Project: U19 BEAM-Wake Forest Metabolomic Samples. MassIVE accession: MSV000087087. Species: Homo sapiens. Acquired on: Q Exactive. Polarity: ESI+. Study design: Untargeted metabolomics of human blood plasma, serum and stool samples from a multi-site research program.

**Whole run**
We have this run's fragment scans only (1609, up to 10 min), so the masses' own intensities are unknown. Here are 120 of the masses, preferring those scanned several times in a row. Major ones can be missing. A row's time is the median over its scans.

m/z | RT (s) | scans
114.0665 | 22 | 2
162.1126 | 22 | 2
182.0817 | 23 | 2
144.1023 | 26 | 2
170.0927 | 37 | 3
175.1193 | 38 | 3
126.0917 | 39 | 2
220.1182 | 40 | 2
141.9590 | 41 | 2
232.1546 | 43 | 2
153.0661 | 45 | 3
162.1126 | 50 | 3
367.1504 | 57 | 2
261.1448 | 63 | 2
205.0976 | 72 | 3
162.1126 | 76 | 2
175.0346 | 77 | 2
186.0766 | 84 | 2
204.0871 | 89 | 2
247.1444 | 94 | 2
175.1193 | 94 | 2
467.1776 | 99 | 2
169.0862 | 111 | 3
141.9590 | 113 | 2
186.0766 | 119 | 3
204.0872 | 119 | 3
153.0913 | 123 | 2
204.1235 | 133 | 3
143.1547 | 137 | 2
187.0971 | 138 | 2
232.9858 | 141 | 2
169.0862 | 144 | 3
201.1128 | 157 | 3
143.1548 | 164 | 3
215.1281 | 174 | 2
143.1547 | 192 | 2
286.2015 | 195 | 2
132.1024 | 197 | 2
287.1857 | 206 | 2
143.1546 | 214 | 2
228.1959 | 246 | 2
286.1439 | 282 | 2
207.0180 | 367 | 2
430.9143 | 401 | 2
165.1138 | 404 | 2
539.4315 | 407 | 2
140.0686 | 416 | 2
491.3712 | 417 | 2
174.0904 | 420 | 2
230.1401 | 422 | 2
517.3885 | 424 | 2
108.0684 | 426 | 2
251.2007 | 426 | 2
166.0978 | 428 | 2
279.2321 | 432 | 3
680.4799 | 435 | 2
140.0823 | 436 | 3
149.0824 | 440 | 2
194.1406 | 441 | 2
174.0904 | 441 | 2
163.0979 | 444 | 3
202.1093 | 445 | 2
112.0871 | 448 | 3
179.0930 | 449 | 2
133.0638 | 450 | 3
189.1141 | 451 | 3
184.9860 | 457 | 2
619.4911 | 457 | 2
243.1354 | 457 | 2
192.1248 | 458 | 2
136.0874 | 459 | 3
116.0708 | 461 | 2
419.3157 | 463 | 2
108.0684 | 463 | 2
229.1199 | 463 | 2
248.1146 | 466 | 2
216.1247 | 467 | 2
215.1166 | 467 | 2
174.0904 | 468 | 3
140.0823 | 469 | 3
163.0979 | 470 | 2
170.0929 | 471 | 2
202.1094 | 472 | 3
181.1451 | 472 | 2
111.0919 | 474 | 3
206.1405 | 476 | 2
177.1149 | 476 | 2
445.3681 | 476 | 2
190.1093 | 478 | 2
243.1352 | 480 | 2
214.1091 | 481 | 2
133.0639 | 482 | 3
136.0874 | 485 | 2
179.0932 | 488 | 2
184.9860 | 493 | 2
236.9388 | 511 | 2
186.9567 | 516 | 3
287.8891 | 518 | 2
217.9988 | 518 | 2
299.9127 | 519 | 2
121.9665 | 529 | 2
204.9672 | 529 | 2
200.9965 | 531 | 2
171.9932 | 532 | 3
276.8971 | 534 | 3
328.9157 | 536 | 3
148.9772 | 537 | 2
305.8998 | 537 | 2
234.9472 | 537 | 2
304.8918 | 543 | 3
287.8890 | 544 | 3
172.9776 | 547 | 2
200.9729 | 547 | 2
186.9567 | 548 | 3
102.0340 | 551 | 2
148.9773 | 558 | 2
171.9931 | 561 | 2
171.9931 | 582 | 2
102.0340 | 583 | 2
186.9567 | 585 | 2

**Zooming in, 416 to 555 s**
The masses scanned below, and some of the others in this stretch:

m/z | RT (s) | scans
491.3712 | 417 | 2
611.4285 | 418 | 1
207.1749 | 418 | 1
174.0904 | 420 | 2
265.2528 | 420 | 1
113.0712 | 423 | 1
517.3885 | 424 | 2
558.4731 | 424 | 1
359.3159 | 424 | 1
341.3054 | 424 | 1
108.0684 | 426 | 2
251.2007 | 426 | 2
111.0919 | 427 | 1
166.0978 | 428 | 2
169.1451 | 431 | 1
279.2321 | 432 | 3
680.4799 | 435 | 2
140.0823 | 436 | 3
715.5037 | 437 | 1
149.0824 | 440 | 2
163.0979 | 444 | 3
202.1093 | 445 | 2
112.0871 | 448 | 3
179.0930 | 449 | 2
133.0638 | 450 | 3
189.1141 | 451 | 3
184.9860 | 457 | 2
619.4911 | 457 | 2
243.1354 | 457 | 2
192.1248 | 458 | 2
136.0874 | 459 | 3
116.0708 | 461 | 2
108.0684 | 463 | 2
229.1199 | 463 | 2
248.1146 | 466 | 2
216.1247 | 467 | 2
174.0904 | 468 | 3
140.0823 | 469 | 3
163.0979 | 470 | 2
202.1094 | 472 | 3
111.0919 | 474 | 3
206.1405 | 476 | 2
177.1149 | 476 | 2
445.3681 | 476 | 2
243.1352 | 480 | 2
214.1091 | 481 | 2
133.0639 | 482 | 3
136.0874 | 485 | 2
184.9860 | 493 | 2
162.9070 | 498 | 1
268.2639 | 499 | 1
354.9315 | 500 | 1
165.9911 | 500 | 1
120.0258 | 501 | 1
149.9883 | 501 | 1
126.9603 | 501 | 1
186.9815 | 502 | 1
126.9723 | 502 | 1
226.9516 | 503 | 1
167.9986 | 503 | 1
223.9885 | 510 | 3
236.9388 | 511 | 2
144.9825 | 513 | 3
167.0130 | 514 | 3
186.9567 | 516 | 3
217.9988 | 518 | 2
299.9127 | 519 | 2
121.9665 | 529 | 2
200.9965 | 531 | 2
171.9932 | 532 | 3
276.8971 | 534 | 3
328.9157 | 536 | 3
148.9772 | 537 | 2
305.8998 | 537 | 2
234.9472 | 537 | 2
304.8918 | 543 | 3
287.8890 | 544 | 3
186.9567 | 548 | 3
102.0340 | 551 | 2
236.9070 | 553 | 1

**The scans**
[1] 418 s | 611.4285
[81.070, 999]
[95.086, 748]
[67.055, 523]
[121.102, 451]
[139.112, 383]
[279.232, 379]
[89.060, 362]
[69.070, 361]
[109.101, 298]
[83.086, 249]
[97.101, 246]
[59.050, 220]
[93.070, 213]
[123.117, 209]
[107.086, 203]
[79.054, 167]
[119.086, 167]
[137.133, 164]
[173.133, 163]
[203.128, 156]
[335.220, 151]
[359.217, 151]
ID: Ranked ion formulas (unconfirmed): C31H64O9P+ 0.30. Low-mass fragments fit 173.133 C13H17+, 139.112 C9H15O+, 137.133 C10H17+, 123.117 C9H15+, 121.102 C9H13+, 119.086 C9H11+, 109.101 C8H13+, 107.086 C8H11+, 97.101 C7H13+, 95.086 C7H11+, 93.070 C7H9+, 89.060 C4H9O2+, 83.086 C6H11+, 81.070 C6H9+, 79.054 C6H7+, 69.070 C5H9+, 67.055 C5H7+, 59.050 C3H7O+.

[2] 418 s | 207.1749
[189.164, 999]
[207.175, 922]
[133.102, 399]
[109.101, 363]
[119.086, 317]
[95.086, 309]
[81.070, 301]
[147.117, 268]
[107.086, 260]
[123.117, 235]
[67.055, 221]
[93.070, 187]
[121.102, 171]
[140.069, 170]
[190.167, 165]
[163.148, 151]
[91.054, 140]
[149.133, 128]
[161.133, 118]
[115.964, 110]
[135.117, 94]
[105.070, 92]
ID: Composition C14H23O+; not identified further. Estimated probability 1.00.
Fragment ions:
67.055: C5H7+ loss of C9H16O
81.070: C6H9+ loss of C8H14O
91.054: C7H7+ loss of C7H16O
93.070: C7H9+ loss of C7H14O
95.086: C7H11+ loss of C7H12O
105.070: C8H9+ loss of C6H14O
107.086: C8H11+ loss of C6H12O
109.101: C8H13+ loss of C6H10O
119.086: C9H11+ loss of C5H12O
121.102: C9H13+ loss of C5H10O
123.117: C9H15+ loss of C5H8O
133.102: C10H13+ loss of C4H10O
135.117: C10H15+ loss of C4H8O
147.117: C11H15+ loss of C3H8O
149.133: C11H17+ loss of C3H6O
161.133: C12H17+ loss of C2H6O
163.148: C12H19+ loss of C2H4O
189.164: C14H21+ loss of H2O
207.175: precursor

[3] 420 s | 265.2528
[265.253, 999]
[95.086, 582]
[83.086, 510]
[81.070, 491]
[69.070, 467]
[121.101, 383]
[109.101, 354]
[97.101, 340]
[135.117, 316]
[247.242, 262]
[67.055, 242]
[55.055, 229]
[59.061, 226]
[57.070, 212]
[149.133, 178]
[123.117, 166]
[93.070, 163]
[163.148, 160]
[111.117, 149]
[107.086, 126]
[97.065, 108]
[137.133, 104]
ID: Composition C18H33O+; not identified further. Estimated probability 1.00. Class: Fatty Acyls.
Fragment ions:
55.055: C4H7+
57.070: C4H9+
67.055: C5H7+ loss of C13H26O
69.070: C5H9+ loss of C13H24O
81.070: C6H9+ loss of C12H24O
83.086: C6H11+ loss of C12H22O
93.070: C7H9+ loss of C11H24O
95.086: C7H11+ loss of C11H22O
97.065: C6H9O+ loss of C12H24
97.101: C7H13+ loss of C11H20O
107.086: C8H11+ loss of C10H22O
109.101: C8H13+ loss of C10H20O
111.117: C8H15+ loss of C10H18O
121.101: C9H13+ loss of C9H20O
123.117: C9H15+ loss of C9H18O
135.117: C10H15+ loss of C8H18O
137.133: C10H17+ loss of C8H16O
149.133: C11H17+ loss of C7H16O
163.148: C12H19+ loss of C6H14O
247.242: C18H31+ loss of H2O
265.253: precursor

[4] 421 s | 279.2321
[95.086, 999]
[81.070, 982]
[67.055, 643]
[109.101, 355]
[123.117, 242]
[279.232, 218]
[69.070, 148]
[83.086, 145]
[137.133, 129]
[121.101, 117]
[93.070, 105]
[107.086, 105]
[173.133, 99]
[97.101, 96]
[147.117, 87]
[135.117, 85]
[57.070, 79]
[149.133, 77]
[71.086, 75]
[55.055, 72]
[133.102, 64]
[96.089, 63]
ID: Composition C18H31O2+; not identified further. Estimated probability 1.00. Class: Fatty Acyls.
Fragment ions:
55.055: C4H7+
57.070: C4H9+
67.055: C5H7+
69.070: C5H9+
71.086: C5H11+
81.070: C6H9+ loss of C12H22O2
83.086: C6H11+ loss of C12H20O2
93.070: C7H9+ loss of C11H22O2
95.086: C7H11+ loss of C11H20O2
97.101: C7H13+ loss of C11H18O2
107.086: C8H11+ loss of C10H20O2
109.101: C8H13+ loss of C10H18O2
121.101: C9H13+ loss of C9H18O2
123.117: C9H15+ loss of C9H16O2
133.102: C10H13+ loss of C8H18O2
135.117: C10H15+ loss of C8H16O2
137.133: C10H17+ loss of C8H14O2
147.117: C11H15+ loss of C7H16O2
149.133: C11H17+ loss of C7H14O2
279.232: precursor

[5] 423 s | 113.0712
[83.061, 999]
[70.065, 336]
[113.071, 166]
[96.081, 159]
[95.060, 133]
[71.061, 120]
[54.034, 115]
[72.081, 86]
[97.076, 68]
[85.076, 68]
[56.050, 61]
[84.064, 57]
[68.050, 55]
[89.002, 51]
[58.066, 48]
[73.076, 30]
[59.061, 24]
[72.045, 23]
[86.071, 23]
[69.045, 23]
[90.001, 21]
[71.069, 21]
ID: Composition C5H9N2O+; not identified further. Estimated probability 1.00.
Fragment ions:
54.034: C3H4N+ loss of C2H5NO
56.050: C3H6N+ loss of C2H3NO
58.066: C3H8N+ loss of C2HNO
68.050: C4H6N+ loss of CH3NO
70.065: C4H8N+ loss of HNCO
71.061: C3H7N2+ loss of C2H2O
83.061: C4H7N2+ loss of CH2O
85.076: C4H9N2+ loss of CO
95.060: C5H7N2+ loss of H2O
113.071: precursor

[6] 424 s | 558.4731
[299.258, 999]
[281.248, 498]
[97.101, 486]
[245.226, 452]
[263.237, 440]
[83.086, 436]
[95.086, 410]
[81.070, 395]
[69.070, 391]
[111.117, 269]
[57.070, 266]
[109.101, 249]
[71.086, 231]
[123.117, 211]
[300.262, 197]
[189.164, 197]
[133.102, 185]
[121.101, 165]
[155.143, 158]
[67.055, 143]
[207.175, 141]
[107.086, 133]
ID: C32H64NO6+; most likely C32H60O6 as [M+NH4]+. No structure assigned. Estimated probability 0.93.
Fragment ions:
57.070: C4H9+
67.055: C5H7+
69.070: C5H9+
71.086: C5H11+
81.070: C6H9+
83.086: C6H11+
95.086: C7H11+
97.101: C7H13+
107.086: C8H11+
109.101: C8H13+
111.117: C8H15+
121.101: C9H13+
123.117: C9H15+
133.102: C10H13+
155.143: C10H19O+
189.164: C14H21+
207.175: C14H23O+
245.226: C18H29+
263.237: C18H31O+
281.248: C18H33O2+
299.258: C18H35O3+

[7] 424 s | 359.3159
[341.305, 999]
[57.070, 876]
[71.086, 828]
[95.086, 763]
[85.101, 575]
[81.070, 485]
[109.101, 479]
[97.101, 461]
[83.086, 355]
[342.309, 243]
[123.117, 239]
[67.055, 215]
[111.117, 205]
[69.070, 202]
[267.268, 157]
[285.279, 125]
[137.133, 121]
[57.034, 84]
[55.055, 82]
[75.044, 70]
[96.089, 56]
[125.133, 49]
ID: C21H42O4, seen as [M+H]+: MG 18:0.
Fragment ions:
55.055: C4H7+
57.034: C3H5O+
57.070: C4H9+
67.055: C5H7+
69.070: C5H9+
71.086: C5H11+
75.044: C3H7O2+
81.070: C6H9+
83.086: C6H11+
85.101: C6H13+
95.086: C7H11+
97.101: C7H13+
109.101: C8H13+
111.117: C8H15+
123.117: C9H15+
125.133: C9H17+
137.133: C10H17+
267.268: C18H35O+ loss of C3H8O3
285.279: C18H37O2+ loss of C3H6O2
341.305: C21H41O3+ loss of H2O

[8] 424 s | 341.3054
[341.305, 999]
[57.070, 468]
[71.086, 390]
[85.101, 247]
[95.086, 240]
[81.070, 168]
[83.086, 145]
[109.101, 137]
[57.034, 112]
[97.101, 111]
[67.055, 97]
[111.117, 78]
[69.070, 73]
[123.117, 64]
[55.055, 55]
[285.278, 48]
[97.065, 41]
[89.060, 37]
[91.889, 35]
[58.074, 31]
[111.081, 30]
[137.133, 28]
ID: Appears at about the same time as scan 7, and together they fit one molecule, C21H42O4, as [M+H]+ there and [M+H-H2O]+ here. The ion is then C21H41O3+.
Fragment ions:
55.055: C4H7+
57.034: C3H5O+
57.070: C4H9+
67.055: C5H7+
69.070: C5H9+
71.086: C5H11+
81.070: C6H9+
83.086: C6H11+
85.101: C6H13+
95.086: C7H11+
97.065: C6H9O+
97.101: C7H13+
109.101: C8H13+
111.081: C7H11O+
111.117: C8H15+
123.117: C9H15+
137.133: C10H17+
285.278: C18H37O2+ loss of C3H4O
341.305: precursor

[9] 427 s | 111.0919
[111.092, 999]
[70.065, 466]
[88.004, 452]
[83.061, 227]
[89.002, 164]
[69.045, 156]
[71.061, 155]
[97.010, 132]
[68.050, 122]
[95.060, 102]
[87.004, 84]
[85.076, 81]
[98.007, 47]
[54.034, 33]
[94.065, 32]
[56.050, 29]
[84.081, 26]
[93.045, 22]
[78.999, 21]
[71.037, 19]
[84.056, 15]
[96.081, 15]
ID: Composition C6H11N2+; not identified further. Estimated probability 1.00.
Fragment ions:
54.034: C3H4N+ loss of C3H7N
56.050: C3H6N+ loss of C3H5N
68.050: C4H6N+ loss of C2H5N
69.045: C3H5N2+ loss of C3H6
70.065: C4H8N+ loss of C2H3N
71.061: C3H7N2+ loss of C3H4
83.061: C4H7N2+ loss of C2H4
84.081: C5H10N+ loss of HCN
85.076: C4H9N2+ loss of C2H2
94.065: C6H8N+ loss of NH3
95.060: C5H7N2+ loss of CH4
111.092: precursor

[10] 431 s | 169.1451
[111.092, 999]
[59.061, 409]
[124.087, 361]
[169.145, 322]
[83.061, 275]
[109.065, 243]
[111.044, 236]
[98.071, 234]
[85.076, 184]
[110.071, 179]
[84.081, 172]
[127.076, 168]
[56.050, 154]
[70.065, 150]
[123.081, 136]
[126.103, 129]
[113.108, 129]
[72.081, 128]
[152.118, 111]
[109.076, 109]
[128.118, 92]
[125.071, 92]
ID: C8H17N4+; most likely C8H16N4 as [M+H]+. No structure assigned. Estimated probability 0.82.
Fragment ions:
56.050: C3H6N+ loss of C5H11N3
59.061: C2H7N2+ loss of C6H10N2
70.065: C4H8N+ loss of C4H9N3
72.081: C4H10N+ loss of C4H7N3
83.061: C4H7N2+ loss of C4H10N2
84.081: C5H10N+ loss of C3H7N3
85.076: C4H9N2+ loss of C4H8N2
98.071: C4H8N3+ loss of C4H9N
109.076: C6H9N2+ loss of C2H8N2
110.071: C5H8N3+ loss of C3H9N
111.092: C6H11N2+ loss of C2H6N2
113.108: C6H13N2+ loss of C2H4N2
124.087: C6H10N3+ loss of C2H7N
126.103: C6H12N3+ loss of C2H5N
128.118: C6H14N3+ loss of C2H3N
152.118: C8H14N3+ loss of NH3
169.145: precursor

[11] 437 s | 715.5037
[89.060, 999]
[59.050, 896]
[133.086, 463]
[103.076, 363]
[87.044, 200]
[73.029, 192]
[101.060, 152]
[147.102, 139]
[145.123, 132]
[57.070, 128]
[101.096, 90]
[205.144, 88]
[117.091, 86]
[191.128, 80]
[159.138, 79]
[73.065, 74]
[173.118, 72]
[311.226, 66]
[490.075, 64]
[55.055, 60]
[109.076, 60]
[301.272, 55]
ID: Ranked ion formulas (unconfirmed): C38H72N2O8P+ 0.27. Low-mass fragments fit 173.118 C9H17O3+, 147.102 C7H15O3+, 145.123 C8H17O2+, 133.086 C6H13O3+, 117.091 C6H13O2+, 103.076 C5H11O2+, 101.096 C6H13O+, 101.060 C5H9O2+, 89.060 C4H9O2+, 87.044 C4H7O2+, 73.065 C4H9O+, 73.029 C3H5O2+, 59.050 C3H7O+, 57.070 C4H9+, 55.055 C4H7+.

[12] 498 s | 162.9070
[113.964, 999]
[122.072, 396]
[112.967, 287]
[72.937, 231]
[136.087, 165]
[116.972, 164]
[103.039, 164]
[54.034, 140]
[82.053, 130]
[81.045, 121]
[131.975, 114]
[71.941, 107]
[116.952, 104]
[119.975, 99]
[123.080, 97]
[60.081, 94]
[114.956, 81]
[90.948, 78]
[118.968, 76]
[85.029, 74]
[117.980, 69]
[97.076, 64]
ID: Likely inorganic or metal-containing ion. A better scan would help confirm this. Estimated probability 0.78.

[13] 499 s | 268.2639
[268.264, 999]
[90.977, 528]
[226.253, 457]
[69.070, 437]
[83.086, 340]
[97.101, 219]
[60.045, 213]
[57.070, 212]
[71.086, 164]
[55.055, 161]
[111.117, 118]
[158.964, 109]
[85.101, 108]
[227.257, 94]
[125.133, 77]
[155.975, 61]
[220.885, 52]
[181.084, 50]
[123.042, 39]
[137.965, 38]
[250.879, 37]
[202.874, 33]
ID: Tentative composition C17H34NO+. Estimated probability 0.80.
Ranked candidates for C17H33NO [M+H]+:
N-[(E)-pentadec-2-enyl]acetamide, CCCCCCCCCCCCC=CCNC(C)=O: 0.37
not listed: 0.63
Fragment ions:
55.055: C4H7+
57.070: C4H9+
60.045: C2H6NO+
69.070: C5H9+ loss of C12H25NO
71.086: C5H11+ loss of C12H23NO
83.086: C6H11+ loss of C11H23NO
85.101: C6H13+ loss of C11H21NO
97.101: C7H13+ loss of C10H21NO
111.117: C8H15+ loss of C9H19NO
125.133: C9H17+ loss of C8H17NO
226.253: C15H32N+ loss of C2H2O
268.264: precursor

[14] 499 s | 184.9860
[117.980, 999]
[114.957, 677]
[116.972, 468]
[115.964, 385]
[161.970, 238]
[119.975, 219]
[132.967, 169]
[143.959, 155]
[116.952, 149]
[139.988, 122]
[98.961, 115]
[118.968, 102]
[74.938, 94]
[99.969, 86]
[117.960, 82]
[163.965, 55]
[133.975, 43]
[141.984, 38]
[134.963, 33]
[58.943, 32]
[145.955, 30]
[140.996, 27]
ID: Likely inorganic or metal-containing ion. Estimated probability 0.80.

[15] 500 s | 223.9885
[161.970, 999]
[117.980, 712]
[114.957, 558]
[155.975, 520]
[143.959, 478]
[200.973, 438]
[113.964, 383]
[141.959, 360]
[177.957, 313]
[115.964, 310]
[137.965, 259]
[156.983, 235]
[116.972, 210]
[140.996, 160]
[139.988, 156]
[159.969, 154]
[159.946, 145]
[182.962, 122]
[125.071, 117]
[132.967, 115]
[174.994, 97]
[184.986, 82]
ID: Likely inorganic or metal-containing ion. Estimated probability 0.80.

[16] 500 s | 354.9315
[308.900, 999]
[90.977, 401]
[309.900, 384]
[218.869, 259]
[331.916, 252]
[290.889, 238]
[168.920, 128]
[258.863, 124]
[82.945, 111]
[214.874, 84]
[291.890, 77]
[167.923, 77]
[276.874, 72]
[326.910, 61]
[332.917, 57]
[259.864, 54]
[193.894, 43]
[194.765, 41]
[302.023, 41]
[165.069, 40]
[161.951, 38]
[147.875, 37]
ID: Likely inorganic or metal-containing ion. Estimated probability 0.80.

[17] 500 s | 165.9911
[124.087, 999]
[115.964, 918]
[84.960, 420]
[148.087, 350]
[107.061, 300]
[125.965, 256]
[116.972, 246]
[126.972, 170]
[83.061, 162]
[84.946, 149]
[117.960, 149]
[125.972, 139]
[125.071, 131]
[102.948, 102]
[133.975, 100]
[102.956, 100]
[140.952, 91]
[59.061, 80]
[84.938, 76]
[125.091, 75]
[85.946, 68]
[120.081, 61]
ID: Likely inorganic or metal-containing ion. A better scan would help confirm this. Estimated probability 0.78.

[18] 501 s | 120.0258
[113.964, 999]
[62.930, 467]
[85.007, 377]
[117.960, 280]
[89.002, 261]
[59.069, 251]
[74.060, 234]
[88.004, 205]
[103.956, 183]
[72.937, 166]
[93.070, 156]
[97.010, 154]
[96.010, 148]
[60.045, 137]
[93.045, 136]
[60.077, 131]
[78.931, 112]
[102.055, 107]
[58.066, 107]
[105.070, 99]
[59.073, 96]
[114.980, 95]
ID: No confident match or formula.

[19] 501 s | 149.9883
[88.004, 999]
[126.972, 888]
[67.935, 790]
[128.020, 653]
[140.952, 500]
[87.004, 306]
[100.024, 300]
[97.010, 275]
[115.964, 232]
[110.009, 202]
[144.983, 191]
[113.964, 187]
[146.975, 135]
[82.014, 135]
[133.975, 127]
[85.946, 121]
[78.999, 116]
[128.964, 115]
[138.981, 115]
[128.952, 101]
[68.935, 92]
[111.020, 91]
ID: Likely inorganic or metal-containing ion. A better scan would help confirm this. Estimated probability 0.78.

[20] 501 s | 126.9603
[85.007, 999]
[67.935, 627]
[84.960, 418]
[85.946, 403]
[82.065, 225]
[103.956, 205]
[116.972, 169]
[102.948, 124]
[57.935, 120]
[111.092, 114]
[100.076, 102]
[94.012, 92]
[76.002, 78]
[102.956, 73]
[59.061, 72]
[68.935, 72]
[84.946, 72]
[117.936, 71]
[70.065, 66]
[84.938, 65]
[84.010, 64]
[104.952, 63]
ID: Likely inorganic or metal-containing ion. A better scan would help confirm this. Estimated probability 0.78.

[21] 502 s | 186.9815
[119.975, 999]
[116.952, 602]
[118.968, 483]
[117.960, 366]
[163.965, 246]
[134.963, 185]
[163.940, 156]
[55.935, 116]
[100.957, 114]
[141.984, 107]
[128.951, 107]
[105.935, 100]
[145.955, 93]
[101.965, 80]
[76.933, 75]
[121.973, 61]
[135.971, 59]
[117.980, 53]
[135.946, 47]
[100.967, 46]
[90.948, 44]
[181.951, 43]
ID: Likely inorganic or metal-containing ion. Estimated probability 0.80.

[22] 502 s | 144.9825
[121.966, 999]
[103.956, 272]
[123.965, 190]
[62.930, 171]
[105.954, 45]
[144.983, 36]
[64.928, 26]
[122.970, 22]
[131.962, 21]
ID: Likely inorganic or metal-containing ion. Estimated probability 0.80.

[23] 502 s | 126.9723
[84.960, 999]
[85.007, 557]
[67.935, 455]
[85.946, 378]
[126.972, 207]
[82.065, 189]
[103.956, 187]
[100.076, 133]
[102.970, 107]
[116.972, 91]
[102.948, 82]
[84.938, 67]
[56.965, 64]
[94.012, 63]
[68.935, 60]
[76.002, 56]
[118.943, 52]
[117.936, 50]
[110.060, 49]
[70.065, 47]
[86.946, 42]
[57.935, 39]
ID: Likely inorganic or metal-containing ion. A better scan would help confirm this. Estimated probability 0.78.

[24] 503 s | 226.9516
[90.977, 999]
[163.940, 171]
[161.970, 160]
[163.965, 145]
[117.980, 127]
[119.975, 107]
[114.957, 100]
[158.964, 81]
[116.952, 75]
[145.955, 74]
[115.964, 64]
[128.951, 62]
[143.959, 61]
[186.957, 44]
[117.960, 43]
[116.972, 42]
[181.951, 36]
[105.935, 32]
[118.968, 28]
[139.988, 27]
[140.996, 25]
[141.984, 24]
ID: Likely salt cluster ion. Estimated probability 0.80.

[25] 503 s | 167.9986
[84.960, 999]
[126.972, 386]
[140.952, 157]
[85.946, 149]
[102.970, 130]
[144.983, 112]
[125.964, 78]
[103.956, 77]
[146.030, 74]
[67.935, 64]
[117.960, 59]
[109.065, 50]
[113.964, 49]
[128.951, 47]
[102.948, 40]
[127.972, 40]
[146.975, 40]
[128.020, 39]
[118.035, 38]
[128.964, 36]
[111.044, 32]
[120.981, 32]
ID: Likely inorganic or metal-containing ion. Estimated probability 0.80.

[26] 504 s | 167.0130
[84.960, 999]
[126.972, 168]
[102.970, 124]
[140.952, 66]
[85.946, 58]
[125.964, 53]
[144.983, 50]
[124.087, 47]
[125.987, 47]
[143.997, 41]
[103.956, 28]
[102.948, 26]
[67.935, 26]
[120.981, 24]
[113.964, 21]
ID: Likely inorganic or metal-containing ion. Estimated probability 0.80.

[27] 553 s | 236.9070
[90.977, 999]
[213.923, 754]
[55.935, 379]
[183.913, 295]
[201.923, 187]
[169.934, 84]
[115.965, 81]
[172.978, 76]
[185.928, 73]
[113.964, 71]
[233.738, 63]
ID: Likely inorganic or metal-containing ion. Estimated probability 0.80.

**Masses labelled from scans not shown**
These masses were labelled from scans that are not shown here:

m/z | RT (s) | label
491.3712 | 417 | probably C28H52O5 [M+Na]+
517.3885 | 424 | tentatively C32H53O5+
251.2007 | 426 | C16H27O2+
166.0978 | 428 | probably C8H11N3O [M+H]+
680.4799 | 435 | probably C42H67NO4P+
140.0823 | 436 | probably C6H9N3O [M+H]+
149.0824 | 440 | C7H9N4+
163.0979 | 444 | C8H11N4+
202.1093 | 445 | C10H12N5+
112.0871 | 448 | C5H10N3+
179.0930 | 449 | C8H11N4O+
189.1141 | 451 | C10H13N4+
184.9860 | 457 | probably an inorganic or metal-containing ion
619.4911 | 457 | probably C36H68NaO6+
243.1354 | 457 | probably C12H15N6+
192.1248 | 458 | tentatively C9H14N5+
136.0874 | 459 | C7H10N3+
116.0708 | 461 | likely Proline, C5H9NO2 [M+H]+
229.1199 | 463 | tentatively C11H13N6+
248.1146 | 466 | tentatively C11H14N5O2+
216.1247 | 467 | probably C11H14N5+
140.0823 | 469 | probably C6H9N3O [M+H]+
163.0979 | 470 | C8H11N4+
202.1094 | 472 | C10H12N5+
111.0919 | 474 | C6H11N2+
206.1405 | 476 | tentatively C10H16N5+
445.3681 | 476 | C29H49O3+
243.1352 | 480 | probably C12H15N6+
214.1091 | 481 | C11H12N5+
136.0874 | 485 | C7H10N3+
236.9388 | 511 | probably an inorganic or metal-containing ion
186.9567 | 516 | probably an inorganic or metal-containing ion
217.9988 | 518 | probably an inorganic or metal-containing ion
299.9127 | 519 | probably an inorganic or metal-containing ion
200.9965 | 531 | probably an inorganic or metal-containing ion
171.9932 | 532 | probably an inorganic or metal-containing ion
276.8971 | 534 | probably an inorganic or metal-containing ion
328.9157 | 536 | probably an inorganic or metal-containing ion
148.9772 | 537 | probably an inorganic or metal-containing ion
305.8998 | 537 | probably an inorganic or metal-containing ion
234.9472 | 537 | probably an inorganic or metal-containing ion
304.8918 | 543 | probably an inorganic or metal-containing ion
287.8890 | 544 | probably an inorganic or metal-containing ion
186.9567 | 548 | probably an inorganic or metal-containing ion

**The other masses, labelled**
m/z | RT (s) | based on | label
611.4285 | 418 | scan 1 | not assigned
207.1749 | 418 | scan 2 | C14H23O+
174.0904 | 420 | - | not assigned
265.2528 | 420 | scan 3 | C18H33O+
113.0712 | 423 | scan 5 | C5H9N2O+
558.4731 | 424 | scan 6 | probably C32H60O6 [M+NH4]+
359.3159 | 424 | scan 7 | putatively MG 18:0, C21H42O4 [M+H]+
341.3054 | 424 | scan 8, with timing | probably [M+H-H2O]+ of the molecule that gives 359.3159 (putatively MG 18:0)
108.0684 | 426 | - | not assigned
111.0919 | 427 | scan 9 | C6H11N2+
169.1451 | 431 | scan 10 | probably C8H16N4 [M+H]+
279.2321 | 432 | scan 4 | C18H31O2+
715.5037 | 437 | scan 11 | not assigned
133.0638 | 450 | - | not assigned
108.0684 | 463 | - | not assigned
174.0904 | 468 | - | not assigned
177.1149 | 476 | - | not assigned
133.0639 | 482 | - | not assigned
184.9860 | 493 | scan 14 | probably an inorganic or metal-containing ion
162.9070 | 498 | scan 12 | probably an inorganic or metal-containing ion
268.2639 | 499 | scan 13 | tentatively C17H34NO+
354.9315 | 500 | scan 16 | probably an inorganic or metal-containing ion
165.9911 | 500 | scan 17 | probably an inorganic or metal-containing ion
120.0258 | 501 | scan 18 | not assigned
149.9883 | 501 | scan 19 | probably an inorganic or metal-containing ion
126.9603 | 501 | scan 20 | probably an inorganic or metal-containing ion
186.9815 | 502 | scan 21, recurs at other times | probably an inorganic or metal-containing ion (perhaps background, or a peak's tail)
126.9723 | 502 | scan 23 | probably an inorganic or metal-containing ion
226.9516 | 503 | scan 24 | probably a salt cluster ion
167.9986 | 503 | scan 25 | probably an inorganic or metal-containing ion
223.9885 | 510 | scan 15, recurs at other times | probably an inorganic or metal-containing ion (perhaps background, or a peak's tail)
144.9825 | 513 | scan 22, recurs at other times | probably an inorganic or metal-containing ion (perhaps background, or a peak's tail)
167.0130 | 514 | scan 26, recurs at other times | probably an inorganic or metal-containing ion (perhaps background, or a peak's tail)
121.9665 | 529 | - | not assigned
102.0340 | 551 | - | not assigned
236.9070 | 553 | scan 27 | probably an inorganic or metal-containing ion

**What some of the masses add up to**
- At 424 s, 2 masses probably come from one molecule, putatively MG 18:0 (C21H42O4): 359.3159 [M+H]+ and 341.3054 [M+H-H2O]+.